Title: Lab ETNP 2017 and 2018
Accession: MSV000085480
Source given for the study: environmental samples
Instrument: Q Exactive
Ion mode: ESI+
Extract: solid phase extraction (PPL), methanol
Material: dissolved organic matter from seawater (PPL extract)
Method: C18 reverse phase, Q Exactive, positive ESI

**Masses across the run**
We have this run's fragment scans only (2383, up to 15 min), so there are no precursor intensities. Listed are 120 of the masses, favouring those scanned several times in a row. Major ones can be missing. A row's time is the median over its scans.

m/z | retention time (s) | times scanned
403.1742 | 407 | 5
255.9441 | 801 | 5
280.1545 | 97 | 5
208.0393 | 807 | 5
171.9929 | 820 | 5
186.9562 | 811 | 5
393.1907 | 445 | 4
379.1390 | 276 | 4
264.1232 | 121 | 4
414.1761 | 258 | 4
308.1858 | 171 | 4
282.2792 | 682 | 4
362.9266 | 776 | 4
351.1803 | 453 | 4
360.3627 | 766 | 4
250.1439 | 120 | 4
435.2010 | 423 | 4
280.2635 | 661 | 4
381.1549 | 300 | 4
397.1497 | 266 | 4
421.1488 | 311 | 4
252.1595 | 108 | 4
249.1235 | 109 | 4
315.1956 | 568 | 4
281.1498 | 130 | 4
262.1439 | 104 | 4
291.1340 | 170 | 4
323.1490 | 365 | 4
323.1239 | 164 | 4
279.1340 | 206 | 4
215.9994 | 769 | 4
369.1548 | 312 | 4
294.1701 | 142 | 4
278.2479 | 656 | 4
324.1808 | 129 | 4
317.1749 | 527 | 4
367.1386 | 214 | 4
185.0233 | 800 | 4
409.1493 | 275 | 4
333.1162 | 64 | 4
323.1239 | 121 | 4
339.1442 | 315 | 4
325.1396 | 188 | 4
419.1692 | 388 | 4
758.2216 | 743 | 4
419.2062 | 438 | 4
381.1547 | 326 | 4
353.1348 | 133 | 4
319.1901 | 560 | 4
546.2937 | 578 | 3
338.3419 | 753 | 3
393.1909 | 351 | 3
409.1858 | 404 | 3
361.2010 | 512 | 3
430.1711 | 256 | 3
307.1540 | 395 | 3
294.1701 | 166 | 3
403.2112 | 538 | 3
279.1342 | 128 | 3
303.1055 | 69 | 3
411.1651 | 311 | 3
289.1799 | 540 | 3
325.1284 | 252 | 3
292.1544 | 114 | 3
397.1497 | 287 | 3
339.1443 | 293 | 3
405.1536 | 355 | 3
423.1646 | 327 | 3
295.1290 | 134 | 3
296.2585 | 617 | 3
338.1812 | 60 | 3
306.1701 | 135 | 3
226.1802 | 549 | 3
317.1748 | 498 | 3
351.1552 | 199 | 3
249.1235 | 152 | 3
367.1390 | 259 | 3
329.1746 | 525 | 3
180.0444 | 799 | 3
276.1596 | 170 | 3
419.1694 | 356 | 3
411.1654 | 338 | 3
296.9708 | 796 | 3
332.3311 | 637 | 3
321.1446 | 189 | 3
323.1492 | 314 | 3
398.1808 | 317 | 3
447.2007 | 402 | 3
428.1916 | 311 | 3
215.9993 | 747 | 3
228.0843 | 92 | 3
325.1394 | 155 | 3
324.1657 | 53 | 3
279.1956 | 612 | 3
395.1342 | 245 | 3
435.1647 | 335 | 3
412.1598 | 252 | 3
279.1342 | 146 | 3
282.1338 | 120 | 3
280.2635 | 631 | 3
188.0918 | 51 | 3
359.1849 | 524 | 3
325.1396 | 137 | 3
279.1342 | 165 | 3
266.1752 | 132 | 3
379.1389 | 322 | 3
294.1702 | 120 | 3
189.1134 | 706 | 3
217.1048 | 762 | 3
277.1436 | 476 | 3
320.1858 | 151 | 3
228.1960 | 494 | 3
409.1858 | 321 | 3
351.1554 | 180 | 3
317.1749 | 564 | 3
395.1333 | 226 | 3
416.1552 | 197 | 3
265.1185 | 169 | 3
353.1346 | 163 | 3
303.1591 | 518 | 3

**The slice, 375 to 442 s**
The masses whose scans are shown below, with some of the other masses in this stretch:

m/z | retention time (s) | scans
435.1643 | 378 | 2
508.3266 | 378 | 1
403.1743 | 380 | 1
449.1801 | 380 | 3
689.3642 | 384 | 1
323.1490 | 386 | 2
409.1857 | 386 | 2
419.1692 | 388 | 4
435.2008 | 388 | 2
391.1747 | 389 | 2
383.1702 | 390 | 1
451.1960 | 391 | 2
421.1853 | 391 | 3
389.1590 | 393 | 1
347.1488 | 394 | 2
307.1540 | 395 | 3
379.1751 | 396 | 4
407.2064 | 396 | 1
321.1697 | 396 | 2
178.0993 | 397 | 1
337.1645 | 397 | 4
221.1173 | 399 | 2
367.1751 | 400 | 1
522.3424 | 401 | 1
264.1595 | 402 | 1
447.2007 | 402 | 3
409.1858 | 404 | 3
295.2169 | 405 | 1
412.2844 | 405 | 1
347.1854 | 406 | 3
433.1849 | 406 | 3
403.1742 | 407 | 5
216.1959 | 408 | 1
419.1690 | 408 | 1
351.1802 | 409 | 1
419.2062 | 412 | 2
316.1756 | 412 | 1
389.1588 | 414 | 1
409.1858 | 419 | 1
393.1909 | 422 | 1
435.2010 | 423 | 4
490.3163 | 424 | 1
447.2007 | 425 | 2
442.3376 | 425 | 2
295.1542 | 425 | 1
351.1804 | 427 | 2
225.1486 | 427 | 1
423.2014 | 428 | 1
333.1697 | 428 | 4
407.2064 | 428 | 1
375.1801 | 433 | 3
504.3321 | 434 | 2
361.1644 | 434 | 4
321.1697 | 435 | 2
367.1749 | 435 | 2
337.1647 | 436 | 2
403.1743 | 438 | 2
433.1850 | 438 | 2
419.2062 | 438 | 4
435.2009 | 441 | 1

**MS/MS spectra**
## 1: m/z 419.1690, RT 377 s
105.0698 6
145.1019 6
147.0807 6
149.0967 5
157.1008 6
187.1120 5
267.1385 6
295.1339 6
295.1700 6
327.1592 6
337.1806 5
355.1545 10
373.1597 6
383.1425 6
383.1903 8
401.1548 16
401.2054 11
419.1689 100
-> Best ion formula, uncertain: C22H27O8+. A better scan would help confirm this. Estimated probability 0.88.
Annotated peaks: 419.1689 C22H27O8+ (precursor) | 355.1545 C21H23O5+ loss of CH2O2 + H2O | 327.1592 C20H23O4+ loss of C2H4O4 | 295.1700 C20H23O2+ loss of C2H4O6 | 295.1339 C19H19O3+ loss of C3H8O5 | 267.1385 C18H19O2+ loss of C4H8O6 | 187.1120 C13H15O+ | 157.1008 C12H13+ | 149.0967 C10H13O+ | 147.0807 C10H11O+ | 145.1019 C11H13+ | 105.0698 C8H9+

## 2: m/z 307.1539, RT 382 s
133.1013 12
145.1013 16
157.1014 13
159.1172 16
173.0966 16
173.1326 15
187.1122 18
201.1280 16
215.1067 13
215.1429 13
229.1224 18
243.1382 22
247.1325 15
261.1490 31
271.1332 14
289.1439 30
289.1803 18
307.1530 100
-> Ion C17H23O5+, likely [M+H]+ of C17H22O5; structure open. Estimated probability 0.78.
Annotated peaks: 307.1530 C17H23O5+ (precursor) | 289.1439 C17H21O4+ loss of H2O | 271.1332 C17H19O3+ loss of 2 H2O | 261.1490 C16H21O3+ loss of CH2O2 | 247.1325 C15H19O3+ loss of C2H4O2 | 243.1382 C16H19O2+ loss of CH2O2 + H2O | 229.1224 C15H17O2+ loss of C2H6O3 | 215.1429 C15H19O+ loss of C2H4O4 | 215.1067 C14H15O2+ loss of C3H8O3 | 201.1280 C14H17O+ loss of C3H6O4 | 187.1122 C13H15O+ loss of C4H8O4 | 173.1326 C13H17+ loss of C4H6O5 | 173.0966 C12H13O+ loss of C5H10O4 | 159.1172 C12H15+ loss of C5H8O5 | 157.1014 C12H13+ loss of C5H10O5 | 145.1013 C11H13+ loss of C6H10O5 | 133.1013 C10H13+ loss of C7H10O5

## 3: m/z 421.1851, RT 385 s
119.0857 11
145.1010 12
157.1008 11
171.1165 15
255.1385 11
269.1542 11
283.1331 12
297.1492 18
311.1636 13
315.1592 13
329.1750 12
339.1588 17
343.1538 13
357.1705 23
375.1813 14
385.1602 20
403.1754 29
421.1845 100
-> Ion C22H29O8+, likely [M+H]+ of C22H28O8; structure open. Estimated probability 0.86.
Annotated peaks: 421.1845 C22H29O8+ (precursor) | 403.1754 C22H27O7+ loss of H2O | 375.1813 C21H27O6+ loss of CH2O2 | 357.1705 C21H25O5+ loss of CH2O2 + H2O | 343.1538 C20H23O5+ loss of C2H6O3 | 339.1588 C21H23O4+ | 329.1750 C20H25O4+ loss of C2H4O4 | 315.1592 C19H23O4+ loss of C3H6O4 | 311.1636 C20H23O3+ loss of C2H6O5 | 297.1492 C19H21O3+ loss of C3H8O5 | 283.1331 C18H19O3+ loss of C4H10O5 | 269.1542 C18H21O2+ loss of C4H8O6 | 255.1385 C17H19O2+ loss of C5H10O6 | 171.1165 C13H15+ | 157.1008 C12H13+ | 145.1010 C11H13+ | 119.0857 C9H11+

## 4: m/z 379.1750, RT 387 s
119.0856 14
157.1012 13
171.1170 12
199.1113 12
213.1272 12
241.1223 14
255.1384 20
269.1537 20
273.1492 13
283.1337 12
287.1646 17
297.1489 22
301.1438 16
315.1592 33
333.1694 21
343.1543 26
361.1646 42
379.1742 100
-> Ion C20H27O7+, likely [M+H]+ of C20H26O7; structure open. Estimated probability 0.93.
Annotated peaks: 379.1742 C20H27O7+ (precursor) | 361.1646 C20H25O6+ loss of H2O | 343.1543 C20H23O5+ loss of 2 H2O | 333.1694 C19H25O5+ loss of CH2O2 | 315.1592 C19H23O4+ loss of CH2O2 + H2O | 301.1438 C18H21O4+ loss of C2H6O3 | 297.1489 C19H21O3+ | 287.1646 C18H23O3+ loss of C2H4O4 | 283.1337 C18H19O3+ | 273.1492 C17H21O3+ loss of C3H6O4 | 269.1537 C18H21O2+ loss of C2H6O5 | 255.1384 C17H19O2+ loss of C3H8O5 | 241.1223 C16H17O2+ loss of C4H10O5 | 213.1272 C15H17O+ loss of C5H10O6 | 199.1113 C14H15O+ loss of C6H12O6 | 171.1170 C13H15+ | 157.1012 C12H13+ | 119.0856 C9H11+

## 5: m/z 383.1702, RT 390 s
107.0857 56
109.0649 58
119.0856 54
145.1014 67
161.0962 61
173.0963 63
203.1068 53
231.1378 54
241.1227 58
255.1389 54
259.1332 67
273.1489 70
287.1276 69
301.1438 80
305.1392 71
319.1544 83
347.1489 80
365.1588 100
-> Ion C19H27O8+, likely [M+H]+ of C19H26O8; structure open. Estimated probability 0.91.
Annotated peaks: 365.1588 C19H25O7+ loss of H2O | 347.1489 C19H23O6+ loss of 2 H2O | 319.1544 C18H23O5+ loss of CH2O2 + H2O | 305.1392 C17H21O5+ loss of C2H6O3 | 301.1438 C18H21O4+ | 287.1276 C17H19O4+ | 273.1489 C17H21O3+ loss of C2H6O5 | 259.1332 C16H19O3+ loss of C3H8O5 | 255.1389 C17H19O2+ | 241.1227 C16H17O2+ | 231.1378 C15H19O2+ loss of C4H8O6 | 203.1068 C13H15O2+ loss of C6H12O6 | 173.0963 C12H13O+ | 161.0962 C11H13O+ | 145.1014 C11H13+ | 119.0856 C9H11+ | 109.0649 C7H9O+ | 107.0857 C8H11+

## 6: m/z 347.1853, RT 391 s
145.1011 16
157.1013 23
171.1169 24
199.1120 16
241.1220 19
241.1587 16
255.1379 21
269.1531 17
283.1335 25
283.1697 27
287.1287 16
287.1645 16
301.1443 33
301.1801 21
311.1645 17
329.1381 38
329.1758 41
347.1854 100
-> Composition C20H27O5+; not identified further. Estimated probability 1.00.
Annotated peaks: 347.1854 C20H27O5+ (precursor) | 329.1758 C20H25O4+ loss of H2O | 311.1645 C20H23O3+ loss of 2 H2O | 301.1801 C19H25O3+ loss of CH2O2 | 301.1443 C18H21O4+ loss of C2H6O | 287.1645 C18H23O3+ loss of C2H4O2 | 287.1287 C17H19O4+ loss of C3H8O | 283.1697 C19H23O2+ loss of CH2O2 + H2O | 283.1335 C18H19O3+ | 269.1531 C18H21O2+ loss of C2H6O3 | 255.1379 C17H19O2+ loss of C3H8O3 | 241.1587 C17H21O+ loss of C3H6O4 | 241.1220 C16H17O2+ loss of C4H10O3 | 199.1120 C14H15O+ loss of C6H12O4 | 171.1169 C13H15+ loss of C7H12O5 | 157.1013 C12H13+ loss of C8H14O5 | 145.1011 C11H13+

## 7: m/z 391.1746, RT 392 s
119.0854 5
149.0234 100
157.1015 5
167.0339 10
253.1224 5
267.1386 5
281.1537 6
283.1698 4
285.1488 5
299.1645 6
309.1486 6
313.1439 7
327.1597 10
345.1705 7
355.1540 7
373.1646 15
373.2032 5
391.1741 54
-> Composition C21H27O7+; not identified further. Estimated probability 0.99.
Annotated peaks: 391.1741 C21H27O7+ (precursor) | 373.1646 C21H25O6+ loss of H2O | 355.1540 C21H23O5+ loss of 2 H2O | 345.1705 C20H25O5+ loss of CH2O2 | 327.1597 C20H23O4+ loss of CH2O2 + H2O | 313.1439 C19H21O4+ loss of C2H6O3 | 309.1486 C20H21O3+ | 299.1645 C19H23O3+ loss of C2H4O4 | 285.1488 C18H21O3+ loss of C3H6O4 | 283.1698 C19H23O2+ loss of C2H4O5 | 281.1537 C19H21O2+ loss of C2H6O5 | 267.1386 C18H19O2+ loss of C3H8O5 | 253.1224 C17H17O2+ loss of C4H10O5 | 167.0339 C8H7O4+ | 157.1015 C12H13+ | 149.0234 C8H5O3+ | 119.0854 C9H11+

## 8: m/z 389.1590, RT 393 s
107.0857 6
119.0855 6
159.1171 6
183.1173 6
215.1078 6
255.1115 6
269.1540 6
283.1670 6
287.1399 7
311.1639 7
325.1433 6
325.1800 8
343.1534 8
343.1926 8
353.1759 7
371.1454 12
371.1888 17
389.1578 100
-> Best ion formula, uncertain: C21H25O7+. A better scan would help confirm this. Estimated probability 0.80.
Annotated peaks: 389.1578 C21H25O7+ (precursor) | 343.1534 C20H23O5+ loss of CH2O2 | 325.1433 C20H21O4+ loss of CH2O2 + H2O | 311.1639 C20H23O3+ loss of CH2O4 | 269.1540 C18H21O2+ loss of C3H4O5 | 215.1078 C14H15O2+ loss of C7H10O5 | 183.1173 C14H15+ | 159.1171 C12H15+ | 119.0855 C9H11+ | 107.0857 C8H11+

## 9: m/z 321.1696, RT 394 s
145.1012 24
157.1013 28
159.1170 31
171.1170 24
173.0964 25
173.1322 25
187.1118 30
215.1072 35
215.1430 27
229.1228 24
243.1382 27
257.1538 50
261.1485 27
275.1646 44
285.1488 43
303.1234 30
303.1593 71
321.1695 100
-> Ion C18H25O5+, likely [M+H]+ of C18H24O5; structure open. Estimated probability 0.90.
Annotated peaks: 321.1695 C18H25O5+ (precursor) | 303.1593 C18H23O4+ loss of H2O | 285.1488 C18H21O3+ loss of 2 H2O | 275.1646 C17H23O3+ loss of CH2O2 | 261.1485 C16H21O3+ loss of C2H4O2 | 257.1538 C17H21O2+ loss of CH2O2 + H2O | 243.1382 C16H19O2+ loss of C2H6O3 | 229.1228 C15H17O2+ loss of C3H8O3 | 215.1430 C15H19O+ loss of C3H6O4 | 215.1072 C14H15O2+ loss of C4H10O3 | 187.1118 C13H15O+ loss of C5H10O4 | 173.1322 C13H17+ loss of C5H8O5 | 173.0964 C12H13O+ loss of C6H12O4 | 171.1170 C13H15+ loss of C5H10O5 | 159.1170 C12H15+ loss of C6H10O5 | 157.1013 C12H13+ loss of C6H12O5 | 145.1012 C11H13+ loss of C7H12O5

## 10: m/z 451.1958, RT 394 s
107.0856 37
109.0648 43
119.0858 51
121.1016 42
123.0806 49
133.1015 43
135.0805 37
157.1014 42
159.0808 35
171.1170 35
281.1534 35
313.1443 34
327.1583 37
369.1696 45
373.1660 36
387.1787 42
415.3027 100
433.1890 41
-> Best ion formula, uncertain: C23H31O9+. Estimated probability 0.56.
Annotated peaks: 373.1660 C21H25O6+ loss of C2H6O3 | 369.1696 C22H25O5+ | 313.1443 C19H21O4+ loss of C4H10O5 | 281.1534 C19H21O2+ loss of C4H10O7 | 171.1170 C13H15+ | 159.0808 C11H11O+ | 157.1014 C12H13+ | 135.0805 C9H11O+ | 133.1015 C10H13+ | 123.0806 C8H11O+ | 121.1016 C9H13+ | 119.0858 C9H11+ | 109.0648 C7H9O+ | 107.0856 C8H11+

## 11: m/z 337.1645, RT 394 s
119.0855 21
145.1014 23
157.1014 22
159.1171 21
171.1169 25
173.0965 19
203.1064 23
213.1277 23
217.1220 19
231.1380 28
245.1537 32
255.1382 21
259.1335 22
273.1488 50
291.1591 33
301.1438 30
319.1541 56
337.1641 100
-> Ion C18H25O6+, likely [M+H]+ of C18H24O6; structure open. Estimated probability 0.97.
Annotated peaks: 337.1641 C18H25O6+ (precursor) | 319.1541 C18H23O5+ loss of H2O | 301.1438 C18H21O4+ loss of 2 H2O | 291.1591 C17H23O4+ loss of CH2O2 | 273.1488 C17H21O3+ loss of CH2O2 + H2O | 259.1335 C16H19O3+ loss of C2H6O3 | 255.1382 C17H19O2+ | 245.1537 C16H21O2+ loss of C2H4O4 | 231.1380 C15H19O2+ loss of C3H6O4 | 217.1220 C14H17O2+ loss of C4H8O4 | 213.1277 C15H17O+ loss of C3H8O5 | 203.1064 C13H15O2+ loss of C5H10O4 | 173.0965 C12H13O+ loss of C6H12O5 | 171.1169 C13H15+ loss of C5H10O6 | 159.1171 C12H15+ loss of C6H10O6 | 157.1014 C12H13+ loss of C6H12O6 | 145.1014 C11H13+ loss of C7H12O6 | 119.0855 C9H11+

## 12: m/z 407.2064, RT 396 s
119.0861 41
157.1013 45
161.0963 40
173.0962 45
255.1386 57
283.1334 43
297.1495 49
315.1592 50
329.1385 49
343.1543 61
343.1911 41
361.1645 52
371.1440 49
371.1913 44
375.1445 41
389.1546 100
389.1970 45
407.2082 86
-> Ion C22H31O7+, likely [M+H]+ of C22H30O7; structure open. Estimated probability 0.92.
Annotated peaks: 407.2082 C22H31O7+ (precursor) | 389.1970 C22H29O6+ loss of H2O | 361.1645 C20H25O6+ loss of C2H6O | 343.1911 C21H27O4+ loss of CH2O2 + H2O | 343.1543 C20H23O5+ | 329.1385 C19H21O5+ | 315.1592 C19H23O4+ loss of C3H8O3 | 297.1495 C19H21O3+ | 255.1386 C17H19O2+ loss of C5H12O5 | 173.0962 C12H13O+ | 161.0963 C11H13O+ | 157.1013 C12H13+ | 119.0861 C9H11+

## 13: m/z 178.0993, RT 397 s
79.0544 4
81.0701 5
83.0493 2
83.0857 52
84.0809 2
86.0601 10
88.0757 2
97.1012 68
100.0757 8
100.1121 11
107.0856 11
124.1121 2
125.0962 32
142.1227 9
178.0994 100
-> [M+H]+ of C8H16ClNO; best candidate, uncertain: 8-chlorooctanamide, NC(=O)CCCCCCCCl. Estimated probability 0.64.
Chance of each structure for C8H16ClNO [M+H]+: 8-chlorooctanamide, NC(=O)CCCCCCCCl (0.64) | not listed (0.36)
Annotated peaks: 178.0994 C8H17ClNO+ (precursor) | 142.1227 C8H16NO+ loss of HCl | 100.1121 C6H14N+ loss of C2H3ClO | 100.0757 C5H10NO+ loss of C3H7Cl | 97.1012 C7H13+ loss of CH4ClNO | 86.0601 C4H8NO+ loss of C4H9Cl | 83.0857 C6H11+ loss of C2H6ClNO | 81.0701 C6H9+ | 79.0544 C6H7+

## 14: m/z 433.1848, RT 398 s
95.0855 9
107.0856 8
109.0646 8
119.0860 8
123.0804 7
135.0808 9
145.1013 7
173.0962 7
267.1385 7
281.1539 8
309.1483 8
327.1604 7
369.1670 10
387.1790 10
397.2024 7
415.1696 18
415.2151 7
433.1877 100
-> Ion C23H29O8+, likely [M+H]+ of C23H28O8; structure open. A better scan would help confirm this. Estimated probability 0.77.
Chance of each structure for C23H28O8 [M+H]+: CC1(C)OC(=O)C=CC2(C)C1CC(=O)C1(C)C2CCC2(C)C(C(=O)O)OC(=O)C3OC321 (0.07) | COC(=O)C1=CCC23CCC(C(C)(C=CC=C(C)C(=O)O)OC2=O)C3(C(=O)OC)CC1 (0.04) | not listed (0.89)
Annotated peaks: 433.1877 C23H29O8+ (precursor) | 309.1483 C20H21O3+ loss of C3H8O5 | 281.1539 C19H21O2+ loss of C4H8O6 | 267.1385 C18H19O2+ loss of C5H10O6 | 173.0962 C12H13O+ | 145.1013 C11H13+ | 135.0808 C9H11O+ | 123.0804 C8H11O+ | 119.0860 C9H11+ | 109.0646 C7H9O+ | 107.0856 C8H11+ | 95.0855 C7H11+

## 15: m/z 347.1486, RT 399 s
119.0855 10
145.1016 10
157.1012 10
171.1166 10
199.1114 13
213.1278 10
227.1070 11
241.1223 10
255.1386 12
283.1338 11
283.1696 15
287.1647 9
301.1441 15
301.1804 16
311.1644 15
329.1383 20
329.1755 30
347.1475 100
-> Appears at about the same time as scan 5, and together they fit one molecule, C19H26O8, as [M+H]+ there and [M+H-2H2O]+ here. That would make the ion C19H23O6+.
Chance of each structure for C19H22O6 [M+H]+: Gibberellic acid, C=C1CC23CC1(O)CCC2C12C=CC(O)C(C)(C(=O)O1)C2C3C(=O)O (0.16) | Ponalactone A, CC(C)C1OC(=O)C=C2C1=CC1OC(=O)C3(C)C(O)C4OC4C2(C)C13 (0.06) | not listed (0.78)
Annotated peaks: 347.1475 C19H23O6+ (precursor) | 329.1383 C19H21O5+ loss of H2O | 301.1441 C18H21O4+ loss of CH2O2 | 283.1338 C18H19O3+ loss of CH2O2 + H2O | 255.1386 C17H19O2+ loss of C2H4O4 | 241.1223 C16H17O2+ loss of C3H6O4 | 227.1070 C15H15O2+ loss of C4H8O4 | 213.1278 C15H17O+ loss of C4H6O5 | 199.1114 C14H15O+ loss of C5H8O5 | 171.1166 C13H15+ loss of C6H8O6 | 157.1012 C12H13+ loss of C7H10O6 | 145.1016 C11H13+ | 119.0855 C9H11+

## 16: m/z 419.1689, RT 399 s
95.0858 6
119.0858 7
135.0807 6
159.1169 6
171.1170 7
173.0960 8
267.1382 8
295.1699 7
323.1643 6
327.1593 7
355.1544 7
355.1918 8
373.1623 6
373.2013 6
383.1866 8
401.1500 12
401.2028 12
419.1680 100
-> Best ion formula, uncertain: C22H27O8+. A better scan would help confirm this. Estimated probability 0.85.
Annotated peaks: 419.1680 C22H27O8+ (precursor) | 355.1544 C21H23O5+ loss of CH2O2 + H2O | 327.1593 C20H23O4+ loss of C2H4O4 | 323.1643 C21H23O3+ loss of CH4O5 | 295.1699 C20H23O2+ loss of C2H4O6 | 267.1382 C18H19O2+ loss of C4H8O6 | 173.0960 C12H13O+ | 171.1170 C13H15+ | 159.1169 C12H15+ | 135.0807 C9H11O+ | 119.0858 C9H11+ | 95.0858 C7H11+

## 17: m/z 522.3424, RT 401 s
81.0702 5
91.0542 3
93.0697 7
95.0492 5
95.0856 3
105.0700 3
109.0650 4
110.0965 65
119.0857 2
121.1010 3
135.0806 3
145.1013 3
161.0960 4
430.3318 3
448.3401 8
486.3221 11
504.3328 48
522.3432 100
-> Composition C29H48NO7+; not identified further. Estimated probability 1.00.
Annotated peaks: 522.3432 C29H48NO7+ (precursor) | 504.3328 C29H46NO6+ loss of H2O | 486.3221 C29H44NO5+ loss of 2 H2O | 430.3318 C27H44NO3+ loss of C2H4O4 | 161.0960 C11H13O+ | 135.0806 C9H11O+ | 121.1010 C9H13+ | 110.0965 C7H12N+ | 109.0650 C7H9O+ | 105.0700 C8H9+ | 95.0856 C7H11+ | 95.0492 C6H7O+ | 93.0697 C7H9+ | 91.0542 C7H7+ | 81.0702 C6H9+

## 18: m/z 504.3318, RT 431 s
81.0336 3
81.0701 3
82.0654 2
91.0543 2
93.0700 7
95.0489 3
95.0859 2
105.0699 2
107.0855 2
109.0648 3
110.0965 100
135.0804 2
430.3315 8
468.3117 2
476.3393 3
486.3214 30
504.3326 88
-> Composition C29H46NO6+; not identified further. Estimated probability 1.00.
Annotated peaks: 504.3326 C29H46NO6+ (precursor) | 486.3214 C29H44NO5+ loss of H2O | 430.3315 C27H44NO3+ loss of C2H2O3 | 110.0965 C7H12N+ | 93.0700 C7H9+

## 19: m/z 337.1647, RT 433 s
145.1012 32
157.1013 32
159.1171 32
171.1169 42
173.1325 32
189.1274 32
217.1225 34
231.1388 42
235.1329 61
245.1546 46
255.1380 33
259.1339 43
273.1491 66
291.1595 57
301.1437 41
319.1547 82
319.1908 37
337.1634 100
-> Composition C18H25O6+; not identified further. Estimated probability 1.00.
Annotated peaks: 337.1634 C18H25O6+ (precursor) | 319.1547 C18H23O5+ loss of H2O | 301.1437 C18H21O4+ loss of 2 H2O | 291.1595 C17H23O4+ loss of CH2O2 | 273.1491 C17H21O3+ loss of CH2O2 + H2O | 259.1339 C16H19O3+ loss of C2H6O3 | 255.1380 C17H19O2+ | 245.1546 C16H21O2+ loss of C2H4O4 | 235.1329 C14H19O3+ loss of C4H6O3 | 231.1388 C15H19O2+ loss of C3H6O4 | 217.1225 C14H17O2+ loss of C4H8O4 | 189.1274 C13H17O+ loss of C5H8O5 | 173.1325 C13H17+ loss of C5H8O6 | 171.1169 C13H15+ loss of C5H10O6 | 159.1171 C12H15+ loss of C6H10O6 | 157.1013 C12H13+ loss of C6H12O6 | 145.1012 C11H13+ loss of C7H12O6

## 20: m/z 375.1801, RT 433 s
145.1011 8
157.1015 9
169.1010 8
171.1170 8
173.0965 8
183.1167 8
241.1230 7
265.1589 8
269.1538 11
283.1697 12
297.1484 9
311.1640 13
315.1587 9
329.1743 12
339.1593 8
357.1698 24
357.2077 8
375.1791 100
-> Composition C21H27O6+; not identified further. Estimated probability 1.00.
Annotated peaks: 375.1791 C21H27O6+ (precursor) | 357.1698 C21H25O5+ loss of H2O | 339.1593 C21H23O4+ loss of 2 H2O | 329.1743 C20H25O4+ loss of CH2O2 | 315.1587 C19H23O4+ loss of C2H4O2 | 311.1640 C20H23O3+ loss of CH2O2 + H2O | 297.1484 C19H21O3+ loss of C2H6O3 | 283.1697 C19H23O2+ loss of C2H4O4 | 269.1538 C18H21O2+ loss of C3H6O4 | 265.1589 C19H21O+ loss of C2H6O5 | 241.1230 C16H17O2+ loss of C5H10O4 | 183.1167 C14H15+ loss of C7H12O6 | 173.0965 C12H13O+ | 171.1170 C13H15+ | 169.1010 C13H13+ | 157.1015 C12H13+ | 145.1011 C11H13+

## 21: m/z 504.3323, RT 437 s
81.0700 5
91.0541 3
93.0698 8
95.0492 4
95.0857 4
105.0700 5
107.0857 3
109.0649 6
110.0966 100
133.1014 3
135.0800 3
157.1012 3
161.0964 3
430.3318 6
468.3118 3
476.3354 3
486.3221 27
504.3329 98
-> Composition C29H46NO6+; not identified further. Estimated probability 1.00.
Annotated peaks: 504.3329 C29H46NO6+ (precursor) | 486.3221 C29H44NO5+ loss of H2O | 430.3318 C27H44NO3+ loss of C2H2O3 | 110.0966 C7H12N+ | 109.0649 C7H9O+ | 105.0700 C8H9+ | 95.0857 C7H11+ | 93.0698 C7H9+ | 81.0700 C6H9+

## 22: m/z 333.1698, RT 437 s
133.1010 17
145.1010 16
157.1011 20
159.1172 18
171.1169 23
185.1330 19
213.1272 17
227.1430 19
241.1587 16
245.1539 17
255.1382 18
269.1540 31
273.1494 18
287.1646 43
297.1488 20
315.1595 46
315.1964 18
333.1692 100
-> Composition C19H25O5+; not identified further. Estimated probability 1.00.
Annotated peaks: 333.1692 C19H25O5+ (precursor) | 315.1595 C19H23O4+ loss of H2O | 297.1488 C19H21O3+ loss of 2 H2O | 287.1646 C18H23O3+ loss of CH2O2 | 273.1494 C17H21O3+ loss of C2H4O2 | 269.1540 C18H21O2+ loss of CH2O2 + H2O | 255.1382 C17H19O2+ loss of C2H6O3 | 245.1539 C16H21O2+ loss of C3H4O3 | 241.1587 C17H21O+ loss of C2H4O4 | 227.1430 C16H19O+ loss of C3H6O4 | 213.1272 C15H17O+ loss of C4H8O4 | 185.1330 C14H17+ loss of C5H8O5 | 171.1169 C13H15+ loss of C6H10O5 | 159.1172 C12H15+ loss of C7H10O5 | 157.1011 C12H13+ loss of C7H12O5 | 145.1010 C11H13+ loss of C8H12O5 | 133.1010 C10H13+

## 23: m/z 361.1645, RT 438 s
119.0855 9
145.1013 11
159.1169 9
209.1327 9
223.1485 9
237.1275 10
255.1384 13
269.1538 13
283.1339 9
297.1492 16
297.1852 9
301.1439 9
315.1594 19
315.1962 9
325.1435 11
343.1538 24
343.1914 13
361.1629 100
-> Composition C20H25O6+; not identified further. Estimated probability 1.00.
Annotated peaks: 361.1629 C20H25O6+ (precursor) | 343.1538 C20H23O5+ loss of H2O | 325.1435 C20H21O4+ loss of 2 H2O | 315.1594 C19H23O4+ loss of CH2O2 | 301.1439 C18H21O4+ loss of C2H4O2 | 297.1492 C19H21O3+ loss of CH2O2 + H2O | 283.1339 C18H19O3+ loss of C2H6O3 | 269.1538 C18H21O2+ loss of C2H4O4 | 255.1384 C17H19O2+ loss of C3H6O4 | 237.1275 C17H17O+ loss of C3H8O5 | 223.1485 C17H19+ loss of C3H6O6 | 209.1327 C16H17+ loss of C4H8O6 | 159.1169 C12H15+ | 145.1013 C11H13+ | 119.0855 C9H11+

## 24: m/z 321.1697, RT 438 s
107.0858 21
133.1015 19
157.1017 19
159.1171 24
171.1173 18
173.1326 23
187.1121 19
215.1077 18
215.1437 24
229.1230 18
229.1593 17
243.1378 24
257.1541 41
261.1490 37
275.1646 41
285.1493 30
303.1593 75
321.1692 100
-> Composition C18H25O5+; not identified further. Estimated probability 1.00.
Annotated peaks: 321.1692 C18H25O5+ (precursor) | 303.1593 C18H23O4+ loss of H2O | 285.1493 C18H21O3+ loss of 2 H2O | 275.1646 C17H23O3+ loss of CH2O2 | 261.1490 C16H21O3+ loss of C2H4O2 | 257.1541 C17H21O2+ loss of CH2O2 + H2O | 243.1378 C16H19O2+ loss of C2H6O3 | 229.1593 C16H21O+ loss of C2H4O4 | 229.1230 C15H17O2+ loss of C3H8O3 | 215.1437 C15H19O+ loss of C3H6O4 | 215.1077 C14H15O2+ loss of C4H10O3 | 187.1121 C13H15O+ loss of C5H10O4 | 173.1326 C13H17+ loss of C5H8O5 | 171.1173 C13H15+ loss of C5H10O5 | 159.1171 C12H15+ loss of C6H10O5 | 157.1017 C12H13+ loss of C6H12O5 | 133.1015 C10H13+ loss of C8H12O5 | 107.0858 C8H11+

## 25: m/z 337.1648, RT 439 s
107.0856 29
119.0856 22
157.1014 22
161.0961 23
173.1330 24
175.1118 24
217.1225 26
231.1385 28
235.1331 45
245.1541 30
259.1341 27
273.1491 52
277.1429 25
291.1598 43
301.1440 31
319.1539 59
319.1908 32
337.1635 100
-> Composition C18H25O6+; not identified further. Estimated probability 1.00.
Annotated peaks: 337.1635 C18H25O6+ (precursor) | 319.1539 C18H23O5+ loss of H2O | 301.1440 C18H21O4+ loss of 2 H2O | 291.1598 C17H23O4+ loss of CH2O2 | 277.1429 C16H21O4+ loss of C2H4O2 | 273.1491 C17H21O3+ loss of CH2O2 + H2O | 245.1541 C16H21O2+ loss of C2H4O4 | 235.1331 C14H19O3+ loss of C4H6O3 | 231.1385 C15H19O2+ loss of C3H6O4 | 217.1225 C14H17O2+ loss of C4H8O4 | 175.1118 C12H15O+ loss of C6H10O5 | 173.1330 C13H17+ loss of C5H8O6 | 161.0961 C11H13O+ loss of C7H12O5 | 157.1014 C12H13+ loss of C6H12O6 | 119.0856 C9H11+ | 107.0856 C8H11+

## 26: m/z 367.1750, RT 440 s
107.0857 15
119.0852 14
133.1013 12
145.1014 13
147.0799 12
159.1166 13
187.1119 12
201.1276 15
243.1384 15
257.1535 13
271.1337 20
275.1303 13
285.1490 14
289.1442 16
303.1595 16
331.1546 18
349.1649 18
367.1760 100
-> Composition C19H27O7+; not identified further. Estimated probability 1.00.
Annotated peaks: 367.1760 C19H27O7+ (precursor) | 349.1649 C19H25O6+ loss of H2O | 331.1546 C19H23O5+ loss of 2 H2O | 303.1595 C18H23O4+ loss of CH2O2 + H2O | 289.1442 C17H21O4+ loss of C2H6O3 | 285.1490 C18H21O3+ | 271.1337 C17H19O3+ | 257.1535 C17H21O2+ loss of C2H6O5 | 243.1384 C16H19O2+ loss of C3H8O5 | 201.1276 C14H17O+ loss of C5H10O6 | 187.1119 C13H15O+ loss of C6H12O6 | 159.1166 C12H15+ | 147.0799 C10H11O+ | 145.1014 C11H13+ | 133.1013 C10H13+ | 119.0852 C9H11+ | 107.0857 C8H11+

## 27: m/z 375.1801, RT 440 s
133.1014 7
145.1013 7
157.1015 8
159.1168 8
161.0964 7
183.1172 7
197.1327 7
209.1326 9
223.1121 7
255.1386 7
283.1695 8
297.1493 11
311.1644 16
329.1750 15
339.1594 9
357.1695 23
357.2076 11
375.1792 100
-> Composition C21H27O6+; not identified further. Estimated probability 0.99.
Annotated peaks: 375.1792 C21H27O6+ (precursor) | 357.1695 C21H25O5+ loss of H2O | 339.1594 C21H23O4+ loss of 2 H2O | 329.1750 C20H25O4+ loss of CH2O2 | 311.1644 C20H23O3+ loss of CH2O2 + H2O | 297.1493 C19H21O3+ loss of C2H6O3 | 283.1695 C19H23O2+ loss of C2H4O4 | 255.1386 C17H19O2+ loss of C4H8O4 | 223.1121 C16H15O+ loss of C5H12O5 | 209.1326 C16H17+ loss of C5H10O6 | 197.1327 C15H17+ loss of C6H10O6 | 183.1172 C14H15+ loss of C7H12O6 | 161.0964 C11H13O+ | 159.1168 C12H15+ | 157.1015 C12H13+ | 145.1013 C11H13+ | 133.1014 C10H13+

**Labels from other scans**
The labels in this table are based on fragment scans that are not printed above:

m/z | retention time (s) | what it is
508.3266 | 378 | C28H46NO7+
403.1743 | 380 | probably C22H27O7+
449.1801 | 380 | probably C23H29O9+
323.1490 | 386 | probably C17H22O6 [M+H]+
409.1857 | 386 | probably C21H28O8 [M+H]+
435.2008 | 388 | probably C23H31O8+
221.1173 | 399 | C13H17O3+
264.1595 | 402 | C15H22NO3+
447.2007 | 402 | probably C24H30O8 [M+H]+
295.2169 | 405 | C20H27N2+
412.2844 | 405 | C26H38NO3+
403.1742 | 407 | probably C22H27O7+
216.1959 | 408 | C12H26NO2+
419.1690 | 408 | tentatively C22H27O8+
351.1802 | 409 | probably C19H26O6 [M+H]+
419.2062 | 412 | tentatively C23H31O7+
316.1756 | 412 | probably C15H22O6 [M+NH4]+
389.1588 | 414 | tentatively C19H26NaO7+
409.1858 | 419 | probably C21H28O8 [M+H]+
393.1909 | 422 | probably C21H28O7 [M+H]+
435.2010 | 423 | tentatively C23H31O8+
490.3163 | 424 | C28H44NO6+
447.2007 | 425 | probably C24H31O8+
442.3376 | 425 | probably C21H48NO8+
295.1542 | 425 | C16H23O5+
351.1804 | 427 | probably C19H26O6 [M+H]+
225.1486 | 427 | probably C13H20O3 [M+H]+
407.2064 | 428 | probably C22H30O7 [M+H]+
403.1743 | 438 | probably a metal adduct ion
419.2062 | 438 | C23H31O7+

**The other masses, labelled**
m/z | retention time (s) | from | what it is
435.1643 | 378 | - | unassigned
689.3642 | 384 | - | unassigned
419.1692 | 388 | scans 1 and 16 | tentatively C22H27O8+
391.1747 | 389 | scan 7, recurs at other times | C21H27O7+ (perhaps background, or a peak's tail)
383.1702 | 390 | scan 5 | probably C19H26O8 [M+H]+
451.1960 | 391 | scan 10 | tentatively C23H31O9+
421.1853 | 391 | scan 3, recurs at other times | probably C22H28O8 [M+H]+ (perhaps background, or a peak's tail)
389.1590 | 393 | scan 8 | tentatively C21H25O7+
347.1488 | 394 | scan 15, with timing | probably [M+H-2H2O]+ of the molecule that gives 383.1702 (C19H26O8)
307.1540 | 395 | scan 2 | probably C17H22O5 [M+H]+
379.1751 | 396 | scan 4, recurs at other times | probably C20H26O7 [M+H]+ (perhaps background, or a peak's tail)
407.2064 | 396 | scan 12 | probably C22H30O7 [M+H]+
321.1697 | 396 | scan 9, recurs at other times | probably C18H24O5 [M+H]+ (perhaps background, or a peak's tail)
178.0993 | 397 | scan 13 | tentatively 8-chlorooctanamide, C8H16ClNO [M+H]+
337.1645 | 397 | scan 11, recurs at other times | probably C18H24O6 [M+H]+ (perhaps background, or a peak's tail)
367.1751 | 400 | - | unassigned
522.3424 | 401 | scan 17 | C29H48NO7+
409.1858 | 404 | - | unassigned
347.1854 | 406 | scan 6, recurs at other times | C20H27O5+ (perhaps background, or a peak's tail)
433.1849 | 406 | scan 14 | probably C23H28O8 [M+H]+
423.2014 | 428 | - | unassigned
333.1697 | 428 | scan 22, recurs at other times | C19H25O5+ (perhaps background, or a peak's tail)
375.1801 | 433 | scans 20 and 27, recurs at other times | C21H27O6+ (perhaps background, or a peak's tail)
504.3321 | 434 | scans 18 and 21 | C29H46NO6+
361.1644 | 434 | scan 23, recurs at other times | C20H25O6+ (perhaps background, or a peak's tail)
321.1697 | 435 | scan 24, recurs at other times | C18H25O5+ (perhaps background, or a peak's tail)
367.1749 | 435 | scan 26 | C19H27O7+
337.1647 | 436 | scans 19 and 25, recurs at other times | C18H25O6+ (perhaps background, or a peak's tail)
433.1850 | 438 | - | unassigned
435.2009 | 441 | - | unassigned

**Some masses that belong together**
- At 390 s, 2 masses probably come from one molecule, C19H26O8: 383.1702 [M+H]+ and 347.1488 [M+H-2H2O]+.